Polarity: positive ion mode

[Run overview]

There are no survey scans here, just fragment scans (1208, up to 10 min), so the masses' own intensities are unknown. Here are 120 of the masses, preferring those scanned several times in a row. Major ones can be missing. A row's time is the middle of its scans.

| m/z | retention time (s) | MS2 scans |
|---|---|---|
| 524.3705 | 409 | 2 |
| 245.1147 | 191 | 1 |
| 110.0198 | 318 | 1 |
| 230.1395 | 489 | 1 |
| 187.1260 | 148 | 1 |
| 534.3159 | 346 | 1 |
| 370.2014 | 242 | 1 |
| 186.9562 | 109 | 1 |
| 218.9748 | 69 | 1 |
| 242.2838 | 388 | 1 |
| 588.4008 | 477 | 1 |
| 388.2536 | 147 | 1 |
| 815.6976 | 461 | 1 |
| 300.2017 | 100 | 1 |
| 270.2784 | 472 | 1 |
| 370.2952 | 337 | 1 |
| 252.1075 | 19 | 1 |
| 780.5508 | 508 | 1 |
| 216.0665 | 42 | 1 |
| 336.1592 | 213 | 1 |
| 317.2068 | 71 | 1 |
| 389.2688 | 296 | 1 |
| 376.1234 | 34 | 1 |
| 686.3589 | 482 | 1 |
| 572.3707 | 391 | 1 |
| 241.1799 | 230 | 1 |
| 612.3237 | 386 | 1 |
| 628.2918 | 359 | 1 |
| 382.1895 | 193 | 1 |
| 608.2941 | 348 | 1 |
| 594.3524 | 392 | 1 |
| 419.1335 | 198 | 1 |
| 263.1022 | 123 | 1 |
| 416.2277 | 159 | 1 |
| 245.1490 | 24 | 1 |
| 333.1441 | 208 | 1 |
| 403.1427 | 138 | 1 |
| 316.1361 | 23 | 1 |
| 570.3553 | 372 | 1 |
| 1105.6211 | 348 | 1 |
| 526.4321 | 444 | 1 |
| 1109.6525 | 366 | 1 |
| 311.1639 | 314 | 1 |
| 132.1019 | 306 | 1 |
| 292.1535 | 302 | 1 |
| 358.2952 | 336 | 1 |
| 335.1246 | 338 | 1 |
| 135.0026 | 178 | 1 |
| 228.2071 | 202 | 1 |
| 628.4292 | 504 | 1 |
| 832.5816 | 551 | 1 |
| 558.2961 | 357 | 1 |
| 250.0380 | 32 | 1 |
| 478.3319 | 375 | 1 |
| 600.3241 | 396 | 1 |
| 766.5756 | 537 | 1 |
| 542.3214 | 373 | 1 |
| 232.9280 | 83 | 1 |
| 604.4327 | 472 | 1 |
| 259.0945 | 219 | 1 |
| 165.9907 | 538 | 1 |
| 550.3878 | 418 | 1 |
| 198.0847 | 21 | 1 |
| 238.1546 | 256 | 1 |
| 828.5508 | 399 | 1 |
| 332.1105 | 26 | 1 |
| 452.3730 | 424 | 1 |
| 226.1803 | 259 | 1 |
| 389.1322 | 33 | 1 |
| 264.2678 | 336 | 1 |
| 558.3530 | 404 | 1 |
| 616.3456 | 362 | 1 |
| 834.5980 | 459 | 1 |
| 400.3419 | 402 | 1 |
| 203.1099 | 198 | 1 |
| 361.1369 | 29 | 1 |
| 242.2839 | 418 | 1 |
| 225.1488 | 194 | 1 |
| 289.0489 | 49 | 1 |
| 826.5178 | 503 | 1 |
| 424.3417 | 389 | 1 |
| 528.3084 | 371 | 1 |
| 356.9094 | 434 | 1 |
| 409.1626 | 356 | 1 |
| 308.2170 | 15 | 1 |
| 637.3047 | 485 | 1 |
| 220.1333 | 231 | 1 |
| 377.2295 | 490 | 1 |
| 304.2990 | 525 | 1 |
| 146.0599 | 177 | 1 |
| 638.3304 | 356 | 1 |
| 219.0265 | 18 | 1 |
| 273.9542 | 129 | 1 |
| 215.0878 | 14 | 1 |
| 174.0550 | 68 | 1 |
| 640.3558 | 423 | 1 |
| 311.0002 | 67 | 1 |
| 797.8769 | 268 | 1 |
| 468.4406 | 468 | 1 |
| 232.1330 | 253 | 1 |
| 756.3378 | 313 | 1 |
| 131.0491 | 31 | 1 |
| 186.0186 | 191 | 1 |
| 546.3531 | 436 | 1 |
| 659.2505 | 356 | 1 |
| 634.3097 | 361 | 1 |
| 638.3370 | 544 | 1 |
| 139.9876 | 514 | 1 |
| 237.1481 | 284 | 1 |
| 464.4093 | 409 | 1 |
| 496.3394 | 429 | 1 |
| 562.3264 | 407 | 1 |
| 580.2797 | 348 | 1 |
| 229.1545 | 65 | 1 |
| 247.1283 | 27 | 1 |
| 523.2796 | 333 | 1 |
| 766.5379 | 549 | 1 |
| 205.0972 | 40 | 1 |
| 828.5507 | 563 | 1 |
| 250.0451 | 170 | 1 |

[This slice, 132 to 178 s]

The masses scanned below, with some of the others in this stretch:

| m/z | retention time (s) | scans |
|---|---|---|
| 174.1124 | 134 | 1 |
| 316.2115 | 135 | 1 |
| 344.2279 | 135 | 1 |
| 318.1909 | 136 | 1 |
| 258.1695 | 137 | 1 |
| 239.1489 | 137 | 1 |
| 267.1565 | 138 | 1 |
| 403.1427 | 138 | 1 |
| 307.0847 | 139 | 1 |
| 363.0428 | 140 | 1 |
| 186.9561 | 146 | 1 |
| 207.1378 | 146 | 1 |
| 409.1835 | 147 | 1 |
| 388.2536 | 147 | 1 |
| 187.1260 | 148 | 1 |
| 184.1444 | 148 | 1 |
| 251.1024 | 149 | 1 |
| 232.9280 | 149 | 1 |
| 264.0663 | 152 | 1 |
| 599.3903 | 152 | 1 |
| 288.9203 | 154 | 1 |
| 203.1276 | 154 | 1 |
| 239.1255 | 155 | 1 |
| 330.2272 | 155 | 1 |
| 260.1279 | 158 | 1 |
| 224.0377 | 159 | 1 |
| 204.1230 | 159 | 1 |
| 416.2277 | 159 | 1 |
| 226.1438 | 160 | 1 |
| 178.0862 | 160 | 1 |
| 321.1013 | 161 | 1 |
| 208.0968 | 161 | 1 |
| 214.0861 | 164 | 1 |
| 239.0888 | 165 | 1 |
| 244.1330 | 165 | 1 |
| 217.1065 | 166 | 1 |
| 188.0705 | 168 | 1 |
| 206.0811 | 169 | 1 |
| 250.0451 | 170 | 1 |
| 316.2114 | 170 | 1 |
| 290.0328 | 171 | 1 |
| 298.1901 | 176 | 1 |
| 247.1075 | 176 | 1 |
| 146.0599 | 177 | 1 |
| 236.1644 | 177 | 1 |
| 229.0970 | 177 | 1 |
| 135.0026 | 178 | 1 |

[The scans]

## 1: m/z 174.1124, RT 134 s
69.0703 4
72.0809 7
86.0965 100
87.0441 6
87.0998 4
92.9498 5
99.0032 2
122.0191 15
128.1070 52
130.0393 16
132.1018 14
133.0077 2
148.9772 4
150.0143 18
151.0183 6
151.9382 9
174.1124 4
Ion C8H16NO3+, likely [M+H]+ of C8H15NO3; structure open. Confidence 0.99.
Ranked candidates for C8H15NO3 [M+H]+:
  0.19 N-acetyl-l-leucine, CC(=O)NC(CC(C)C)C(=O)O
  0.12 N-Acetyl-allo-isoleucine, CCC(C)C(NC(C)=O)C(=O)O
  0.10 N-acetyl-d-norleucine, CCCCC(NC(C)=O)C(=O)O
  0.59 none of these
Assigned peaks:
  m/z 174.1124 C8H16NO3+ precursor
  m/z 132.1018 C6H14NO2+
  m/z 128.1070 C7H14NO+
  m/z 87.0441 C4H7O2+
  m/z 86.0965 C5H12N+
  m/z 72.0809 C4H10N+
  m/z 69.0703 C5H9+

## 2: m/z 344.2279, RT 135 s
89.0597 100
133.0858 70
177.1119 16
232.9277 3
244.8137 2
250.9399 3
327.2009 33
heptaethylene glycol, OCCOCCOCCOCCOCCOCCOCCO; C14H30O8, [M+NH4]+. No standard was run. Confidence 0.95.
Ranked candidates for C14H30O8 [M+NH4]+:
  0.95 heptaethylene glycol, OCCOCCOCCOCCOCCOCCOCCO
  0.05 none of these
Assigned peaks:
  m/z 327.2009 C14H31O8+
  m/z 177.1119 C8H17O4+ (*CCOCCOCCOCCO)
  m/z 133.0858 C6H13O3+ (*CCOCCOCCO)
  m/z 89.0597 C4H9O2+ (*CCOCCO)

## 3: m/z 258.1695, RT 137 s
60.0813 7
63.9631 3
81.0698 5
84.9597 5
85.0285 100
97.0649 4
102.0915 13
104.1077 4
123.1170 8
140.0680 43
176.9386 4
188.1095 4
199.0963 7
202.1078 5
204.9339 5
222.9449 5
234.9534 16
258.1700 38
Level 3: CAR 6:1 | C13H23NO4 | [M+H]+. The chain is known only by its carbons and double bonds.
Assigned peaks:
  m/z 258.1700 C13H24NO4+ precursor
  m/z 202.1078 C9H16NO4+
  m/z 199.0963 C10H15O4+
  m/z 123.1170 C9H15+
  m/z 104.1077 C5H14NO+
  m/z 102.0915 C5H12NO+
  m/z 97.0649 C6H9O+
  m/z 85.0285 C4H5O2+
  m/z 81.0698 C6H9+
  m/z 60.0813 C3H10N+

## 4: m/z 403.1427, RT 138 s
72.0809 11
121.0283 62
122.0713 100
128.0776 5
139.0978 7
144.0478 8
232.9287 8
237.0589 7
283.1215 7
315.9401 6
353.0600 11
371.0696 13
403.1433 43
By mass alone: 139.0978 C6H11N4+, 122.0713 C6H8N3+, 72.0809 C4H10N+. Candidate ion formulas, none certain: C19H23N4O4S+, score 0.40. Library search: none.

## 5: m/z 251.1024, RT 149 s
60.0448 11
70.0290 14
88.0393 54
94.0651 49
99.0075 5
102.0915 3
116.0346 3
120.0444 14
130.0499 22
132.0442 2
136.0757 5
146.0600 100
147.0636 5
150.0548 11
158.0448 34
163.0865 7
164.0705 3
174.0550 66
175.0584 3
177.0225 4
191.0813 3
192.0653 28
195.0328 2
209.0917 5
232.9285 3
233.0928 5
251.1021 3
C12H14N2O4, [M+H]+, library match (level 2). SMILES CC(=O)NC(CC(=O)c1ccccc1N)C(=O)O.
Assigned peaks:
  m/z 251.1021 C12H15N2O4+ precursor
  m/z 233.0928 C12H13N2O3+
  m/z 209.0917 C10H13N2O3+
  m/z 192.0653 C10H10NO3+ (*C(CC(=O)c1ccccc1N)C(=O)O)
  m/z 191.0813 C10H11N2O2+
  m/z 174.0550 C10H8NO2+
  m/z 164.0705 C9H10NO2+
  m/z 163.0865 C9H11N2O+
  m/z 158.0448 C6H8NO4+ (*C(=O)CC(NC(C)=O)C(=O)O)
  m/z 150.0548 C8H8NO2+
  m/z 146.0600 C9H8NO+
  m/z 136.0757 C8H10NO+ (*CC(=O)c1ccccc1N)
  m/z 132.0442 C8H6NO+
  m/z 130.0499 C5H8NO3+ (*CC(NC(C)=O)C(=O)O)
  m/z 120.0444 C7H6NO+ (*C(=O)c1ccccc1N)
  m/z 116.0346 C4H6NO3+ (*C(NC(C)=O)C(=O)O)
  m/z 99.0075 C4H3O3+
  m/z 94.0651 C6H8N+ (*c1ccccc1N)
  m/z 88.0393 C3H6NO2+
  m/z 70.0290 C3H4NO+
  m/z 60.0448 C2H6NO+

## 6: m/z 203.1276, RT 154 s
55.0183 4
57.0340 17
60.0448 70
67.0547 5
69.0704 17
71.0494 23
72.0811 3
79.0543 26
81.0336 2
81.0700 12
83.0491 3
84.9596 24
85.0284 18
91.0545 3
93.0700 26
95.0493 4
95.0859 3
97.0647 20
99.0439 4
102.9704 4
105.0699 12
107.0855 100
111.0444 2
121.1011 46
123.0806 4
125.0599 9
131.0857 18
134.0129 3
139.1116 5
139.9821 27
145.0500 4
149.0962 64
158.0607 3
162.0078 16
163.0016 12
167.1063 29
Ion C10H19O4+, likely [M+H]+ of C10H18O4; structure open. Confidence 0.90.
Assigned peaks:
  m/z 167.1063 C10H15O2+
  m/z 149.0962 C10H13O+
  m/z 139.1116 C9H15O+
  m/z 131.0857 C10H11+
  m/z 125.0599 C7H9O2+
  m/z 123.0806 C8H11O+
  m/z 121.1011 C9H13+
  m/z 107.0855 C8H11+
  m/z 105.0699 C8H9+
  m/z 99.0439 C5H7O2+
  m/z 97.0647 C6H9O+
  m/z 95.0493 C6H7O+
  m/z 93.0700 C7H9+
  m/z 85.0284 C4H5O2+
  m/z 81.0700 C6H9+
  m/z 79.0543 C6H7+
  m/z 71.0494 C4H7O+
  m/z 69.0704 C5H9+
  m/z 67.0547 C5H7+
  m/z 57.0340 C3H5O+

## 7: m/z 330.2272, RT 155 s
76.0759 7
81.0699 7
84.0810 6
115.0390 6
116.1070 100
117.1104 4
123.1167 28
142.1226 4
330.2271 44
Ion C17H32NO5+, likely [M+H]+ of C17H31NO5; structure open. Confidence 0.97. Class: Fatty Acyls.
Ranked candidates for C17H31NO5 [M+H]+:
  0.09 COCCN1C(C)(C)CC(OC(=O)CCCC(=O)O)CC1(C)C (in silico)
  0.06 COCCN1C(C)(C)CC(OC(=O)CCC(=O)OC)CC1(C)C (in silico)
  0.85 none of these
Assigned peaks:
  m/z 330.2271 C17H32NO5+ precursor
  m/z 123.1167 C9H15+
  m/z 116.1070 C6H14NO+
  m/z 115.0390 C5H7O3+
  m/z 84.0810 C5H10N+
  m/z 81.0699 C6H9+
  m/z 76.0759 C3H10NO+

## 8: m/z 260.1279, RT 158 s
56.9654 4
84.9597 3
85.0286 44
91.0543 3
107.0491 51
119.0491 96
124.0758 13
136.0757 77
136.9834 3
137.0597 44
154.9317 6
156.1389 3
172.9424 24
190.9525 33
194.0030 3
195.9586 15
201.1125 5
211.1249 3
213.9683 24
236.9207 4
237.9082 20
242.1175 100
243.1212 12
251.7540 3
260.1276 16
Ion C15H18NO3+, likely [M+H]+ of C15H17NO3; structure open. Confidence 0.94. Class: Phenols.
Assigned peaks:
  m/z 260.1276 C15H18NO3+ precursor
  m/z 242.1175 C15H16NO2+
  m/z 137.0597 C8H9O2+
  m/z 136.0757 C8H10NO+
  m/z 124.0758 C7H10NO+
  m/z 119.0491 C8H7O+
  m/z 107.0491 C7H7O+
  m/z 85.0286 C4H5O2+

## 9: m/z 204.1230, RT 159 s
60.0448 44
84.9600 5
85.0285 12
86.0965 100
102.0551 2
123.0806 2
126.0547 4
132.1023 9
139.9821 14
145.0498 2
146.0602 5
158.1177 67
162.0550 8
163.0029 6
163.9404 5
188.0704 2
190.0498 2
Ion formula C9H18NO4+; adduct and structure open. Confidence 1.00. Class: Carboxylic acids and derivatives.
Assigned peaks:
  m/z 158.1177 C8H16NO2+
  m/z 132.1023 C6H14NO2+
  m/z 126.0547 C6H8NO2+
  m/z 86.0965 C5H12N+
  m/z 85.0285 C4H5O2+
  m/z 60.0448 C2H6NO+

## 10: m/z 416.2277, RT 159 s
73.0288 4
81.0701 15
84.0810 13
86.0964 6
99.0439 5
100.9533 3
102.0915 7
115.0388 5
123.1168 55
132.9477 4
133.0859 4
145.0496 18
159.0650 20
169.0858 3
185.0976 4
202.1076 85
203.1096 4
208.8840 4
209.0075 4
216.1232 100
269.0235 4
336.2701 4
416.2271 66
Ion C20H34NO8+, likely [M+H]+ of C20H33NO8; structure open. Confidence 0.92.
Ranked candidates for C20H33NO8 [M+H]+:
  0.21 COC(=O)CCC(=O)OC1CC(C)(C)N(CCOC(=O)CCC(=O)O)C(C)(C)C1 (in silico)
  0.79 none of these
Assigned peaks:
  m/z 416.2271 C20H34NO8+ precursor
  m/z 216.1232 C10H18NO4+
  m/z 202.1076 C9H16NO4+
  m/z 159.0650 C7H11O4+
  m/z 145.0496 C6H9O4+
  m/z 133.0859 C6H13O3+
  m/z 123.1168 C9H15+
  m/z 115.0388 C5H7O3+
  m/z 102.0915 C5H12NO+
  m/z 99.0439 C5H7O2+
  m/z 86.0964 C5H12N+
  m/z 84.0810 C5H10N+
  m/z 81.0701 C6H9+

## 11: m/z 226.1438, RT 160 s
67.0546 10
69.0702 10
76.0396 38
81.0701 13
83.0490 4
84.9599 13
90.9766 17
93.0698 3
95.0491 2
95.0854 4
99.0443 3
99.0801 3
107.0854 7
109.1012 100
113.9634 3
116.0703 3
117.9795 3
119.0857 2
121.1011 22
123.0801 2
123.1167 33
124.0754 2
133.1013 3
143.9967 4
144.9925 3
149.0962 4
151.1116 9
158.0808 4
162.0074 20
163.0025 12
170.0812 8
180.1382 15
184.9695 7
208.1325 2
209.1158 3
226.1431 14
Ion formula C12H20NO3+; adduct and structure open. Confidence 1.00.
Assigned peaks:
  m/z 226.1431 C12H20NO3+ precursor
  m/z 180.1382 C11H18NO+
  m/z 170.0812 C8H12NO3+
  m/z 158.0808 C7H12NO3+
  m/z 151.1116 C10H15O+
  m/z 123.1167 C9H15+
  m/z 121.1011 C9H13+
  m/z 109.1012 C8H13+
  m/z 107.0854 C8H11+
  m/z 83.0490 C5H7O+
  m/z 81.0701 C6H9+
  m/z 76.0396 C2H6NO2+
  m/z 69.0702 C5H9+
  m/z 67.0546 C5H7+

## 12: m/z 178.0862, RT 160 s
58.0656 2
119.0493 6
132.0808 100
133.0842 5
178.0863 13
Ion C10H12NO2+, likely [M+H]+ of C10H11NO2; structure open. Confidence 0.98.
Ranked candidates for C10H11NO2 [M+H]+:
  0.44 1,2,3,4-tetrahydroquinoline-2-carboxylic acid, O=C(O)C1CCc2ccccc2N1
  0.04 1,2,3,4-tetrahydroquinolin-2-yl formate, O=COC1CCc2ccccc2N1
  0.52 none of these
Assigned peaks:
  m/z 178.0863 C10H12NO2+ precursor
  m/z 132.0808 C9H10N+
  m/z 119.0493 C8H7O+

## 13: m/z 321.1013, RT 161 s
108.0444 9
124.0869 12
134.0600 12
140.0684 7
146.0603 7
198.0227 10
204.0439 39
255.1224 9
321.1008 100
N4-Acetylsulfamethazine, CC(=O)Nc1ccc(S(=O)(=O)Nc2nc(C)cc(C)n2)cc1; C14H16N4O3S, [M+H]+. No standard was run. Confidence 0.98.
Ranked candidates for C14H16N4O3S [M+H]+:
  0.98 N4-Acetylsulfamethazine, CC(=O)Nc1ccc(S(=O)(=O)Nc2nc(C)cc(C)n2)cc1
  0.02 none of these
Assigned peaks:
  m/z 321.1008 C14H17N4O3S+ precursor
  m/z 204.0439 C6H10N3O3S+
  m/z 198.0227 C8H8NO3S+ (*S(=O)(=O)c1ccc(NC(C)=O)cc1)
  m/z 146.0603 C9H8NO+
  m/z 140.0684 C5H8N4O+•
  m/z 134.0600 C8H8NO+ (*c1ccc(NC(C)=O)cc1)
  m/z 124.0869 C6H10N3+ (*Nc1nc(C)cc(C)n1)
  m/z 108.0444 C6H6NO+

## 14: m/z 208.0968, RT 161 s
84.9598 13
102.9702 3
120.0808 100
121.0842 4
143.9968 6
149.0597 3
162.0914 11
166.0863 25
[M+H]+ of N-acetylphenylalanine (C11H13NO3); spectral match. CC(=O)NC(Cc1ccccc1)C(=O)O A positional isomer or stereoisomer could give the same spectrum.
Assigned peaks:
  m/z 166.0863 C9H12NO2+
  m/z 162.0914 C10H12NO+
  m/z 149.0597 C9H9O2+ (*C(Cc1ccccc1)C(=O)O)
  m/z 120.0808 C8H10N+ phenylalanine immonium

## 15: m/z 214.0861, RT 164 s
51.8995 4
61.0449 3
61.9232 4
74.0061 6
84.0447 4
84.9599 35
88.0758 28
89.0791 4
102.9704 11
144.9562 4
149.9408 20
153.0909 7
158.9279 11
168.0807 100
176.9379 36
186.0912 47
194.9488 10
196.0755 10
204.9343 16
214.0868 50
Ion C13H12NO2+, likely [M+H]+ of C13H11NO2; structure open.

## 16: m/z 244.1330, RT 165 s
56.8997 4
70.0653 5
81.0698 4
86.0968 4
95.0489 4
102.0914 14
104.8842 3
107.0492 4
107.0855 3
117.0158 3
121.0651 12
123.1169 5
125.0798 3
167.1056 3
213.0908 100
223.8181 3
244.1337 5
Ion formula C15H18NO2+; adduct and structure open. Confidence 0.95.
Ranked candidates for C15H17NO2 [M+H]+:
  0.11 4-[2-(4-hydroxyphenyl)-2-(methylamino)ethyl]phenol, CNC(Cc1ccc(O)cc1)c1ccc(O)cc1
  0.03 4-[1-(4-hydroxyphenyl)-2-(methylamino)ethyl]phenol, CNCC(c1ccc(O)cc1)c1ccc(O)cc1
  0.86 none of these
Assigned peaks:
  m/z 244.1337 C15H18NO2+ precursor
  m/z 213.0908 C14H13O2+
  m/z 123.1169 C9H15+
  m/z 121.0651 C8H9O+
  m/z 107.0492 C7H7O+
  m/z 102.0914 C5H12NO+
  m/z 70.0653 C4H8N+

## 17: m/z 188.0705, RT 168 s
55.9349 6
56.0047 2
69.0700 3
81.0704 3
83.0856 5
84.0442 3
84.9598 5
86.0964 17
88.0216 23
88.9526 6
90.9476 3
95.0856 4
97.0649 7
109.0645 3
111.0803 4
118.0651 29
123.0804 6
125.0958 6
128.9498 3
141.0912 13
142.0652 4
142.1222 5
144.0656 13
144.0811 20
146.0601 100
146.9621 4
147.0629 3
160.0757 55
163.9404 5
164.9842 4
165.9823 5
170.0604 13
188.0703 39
Ion formula C11H10NO2+; adduct and structure open. Confidence 1.00.
Assigned peaks:
  m/z 188.0703 C11H10NO2+ precursor
  m/z 170.0604 C11H8NO+
  m/z 160.0757 C10H10NO+
  m/z 146.0601 C9H8NO+
  m/z 144.0811 C10H10N+
  m/z 142.0652 C10H8N+
  m/z 118.0651 C8H8N+

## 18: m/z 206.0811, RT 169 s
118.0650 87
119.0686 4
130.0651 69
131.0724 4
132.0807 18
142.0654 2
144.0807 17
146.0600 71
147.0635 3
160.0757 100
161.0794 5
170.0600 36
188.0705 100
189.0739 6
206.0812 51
C11H11NO3, seen as [M+H]+. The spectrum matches Indolelactic acid, O=C(O)C(O)Cc1c[nH]c2ccccc12 (MSI level 2). A positional isomer or stereoisomer could give the same spectrum.
Assigned peaks:
  m/z 206.0812 C11H12NO3+ precursor
  m/z 188.0705 C11H10NO2+
  m/z 170.0600 C11H8NO+
  m/z 160.0757 C10H10NO+
  m/z 146.0600 C9H8NO+
  m/z 144.0807 C10H10N+
  m/z 142.0654 C10H8N+
  m/z 132.0807 C9H10N+ (*Cc1c[nH]c2ccccc12)
  m/z 130.0651 C9H8N+ indolylmethyl (quinolinium)
  m/z 118.0650 C8H8N+ (*c1c[nH]c2ccccc12)

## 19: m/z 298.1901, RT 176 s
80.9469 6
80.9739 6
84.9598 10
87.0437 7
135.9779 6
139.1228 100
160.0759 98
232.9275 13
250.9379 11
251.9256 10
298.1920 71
By mass alone: 139.1228 C8H15N2+, 87.0437 C4H7O2+. No confident formula. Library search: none.

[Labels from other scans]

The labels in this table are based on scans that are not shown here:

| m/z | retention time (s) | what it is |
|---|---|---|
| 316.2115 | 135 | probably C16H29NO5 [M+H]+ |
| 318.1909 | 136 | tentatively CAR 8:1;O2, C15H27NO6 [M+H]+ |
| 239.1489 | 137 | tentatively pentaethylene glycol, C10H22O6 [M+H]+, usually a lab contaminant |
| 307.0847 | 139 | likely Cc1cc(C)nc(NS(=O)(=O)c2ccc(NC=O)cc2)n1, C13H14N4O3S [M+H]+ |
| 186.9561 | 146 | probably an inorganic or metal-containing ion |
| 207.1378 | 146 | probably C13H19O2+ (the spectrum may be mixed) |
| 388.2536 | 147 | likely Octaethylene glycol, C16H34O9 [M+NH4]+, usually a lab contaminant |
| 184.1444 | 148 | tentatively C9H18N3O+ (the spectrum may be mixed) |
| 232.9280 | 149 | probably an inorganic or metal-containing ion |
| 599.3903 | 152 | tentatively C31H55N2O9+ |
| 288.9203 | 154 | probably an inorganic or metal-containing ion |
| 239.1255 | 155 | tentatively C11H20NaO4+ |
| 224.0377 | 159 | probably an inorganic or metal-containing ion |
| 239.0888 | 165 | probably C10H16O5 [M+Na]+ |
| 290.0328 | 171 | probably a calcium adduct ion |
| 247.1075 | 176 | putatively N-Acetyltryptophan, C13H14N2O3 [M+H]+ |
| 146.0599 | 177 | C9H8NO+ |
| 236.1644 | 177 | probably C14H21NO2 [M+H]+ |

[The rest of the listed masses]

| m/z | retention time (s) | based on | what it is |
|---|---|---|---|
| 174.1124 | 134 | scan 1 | probably C8H15NO3 [M+H]+ |
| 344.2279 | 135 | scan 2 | heptaethylene glycol, C14H30O8 [M+NH4]+, usually a lab contaminant |
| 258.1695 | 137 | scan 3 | CAR 6:1, C13H23NO4 [M+H]+ |
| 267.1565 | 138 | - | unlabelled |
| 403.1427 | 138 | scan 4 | unlabelled |
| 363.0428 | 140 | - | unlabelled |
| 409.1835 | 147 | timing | probably [M+K]+ of the molecule that gives 388.2536 (likely Octaethylene glycol), usually a lab contaminant |
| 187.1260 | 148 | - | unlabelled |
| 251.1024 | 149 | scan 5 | putatively CC(=O)NC(CC(=O)c1ccccc1N)C(=O)O, C12H14N2O4 [M+H]+ |
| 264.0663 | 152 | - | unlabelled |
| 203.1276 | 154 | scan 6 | probably C10H18O4 [M+H]+ |
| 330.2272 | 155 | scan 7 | probably C17H31NO5 [M+H]+ |
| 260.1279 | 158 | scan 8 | probably C15H17NO3 [M+H]+ |
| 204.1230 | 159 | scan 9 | C9H18NO4+ |
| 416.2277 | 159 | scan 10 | probably C20H33NO8 [M+H]+ |
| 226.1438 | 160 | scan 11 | C12H20NO3+ |
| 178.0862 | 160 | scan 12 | probably C10H11NO2 [M+H]+ |
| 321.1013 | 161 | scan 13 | N4-Acetylsulfamethazine, C14H16N4O3S [M+H]+ |
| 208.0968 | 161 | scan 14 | putatively N-acetylphenylalanine, C11H13NO3 [M+H]+ |
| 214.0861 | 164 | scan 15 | probably C13H11NO2 [M+H]+ |
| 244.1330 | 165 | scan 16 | C15H18NO2+ |
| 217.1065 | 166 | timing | probably [M+H]+ of the molecule that gives 239.0888 (C10H16O5) |
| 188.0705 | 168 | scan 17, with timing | probably [M+H-H2O]+ of the molecule that gives 206.0811 (putatively Indolelactic acid) |
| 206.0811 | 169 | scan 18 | putatively Indolelactic acid, C11H11NO3 [M+H]+ |
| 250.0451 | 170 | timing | probably [M+2Na-H]+ of the molecule that gives 206.0811 (putatively Indolelactic acid) |
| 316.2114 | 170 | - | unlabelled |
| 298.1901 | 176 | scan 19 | unlabelled |
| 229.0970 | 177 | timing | probably [M+H-H2O]+ of the molecule that gives 247.1075 (putatively N-Acetyltryptophan) |
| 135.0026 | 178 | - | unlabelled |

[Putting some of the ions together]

- At 147 s, 2 masses probably come from one molecule, likely Octaethylene glycol (C16H34O9), usually a lab contaminant: 388.2536 [M+NH4]+ and 409.1835 [M+K]+.
- At 165 s, 2 masses probably come from one molecule, C10H16O5: 239.0888 [M+Na]+ and 217.1065 [M+H]+.
- At 169 s, 3 masses probably come from one molecule, putatively Indolelactic acid (C11H11NO3): 206.0811 [M+H]+, 188.0705 [M+H-H2O]+ and 250.0451 [M+2Na-H]+.
- At 176 s, 2 masses probably come from one molecule, putatively N-Acetyltryptophan (C13H14N2O3): 247.1075 [M+H]+ and 229.0970 [M+H-H2O]+.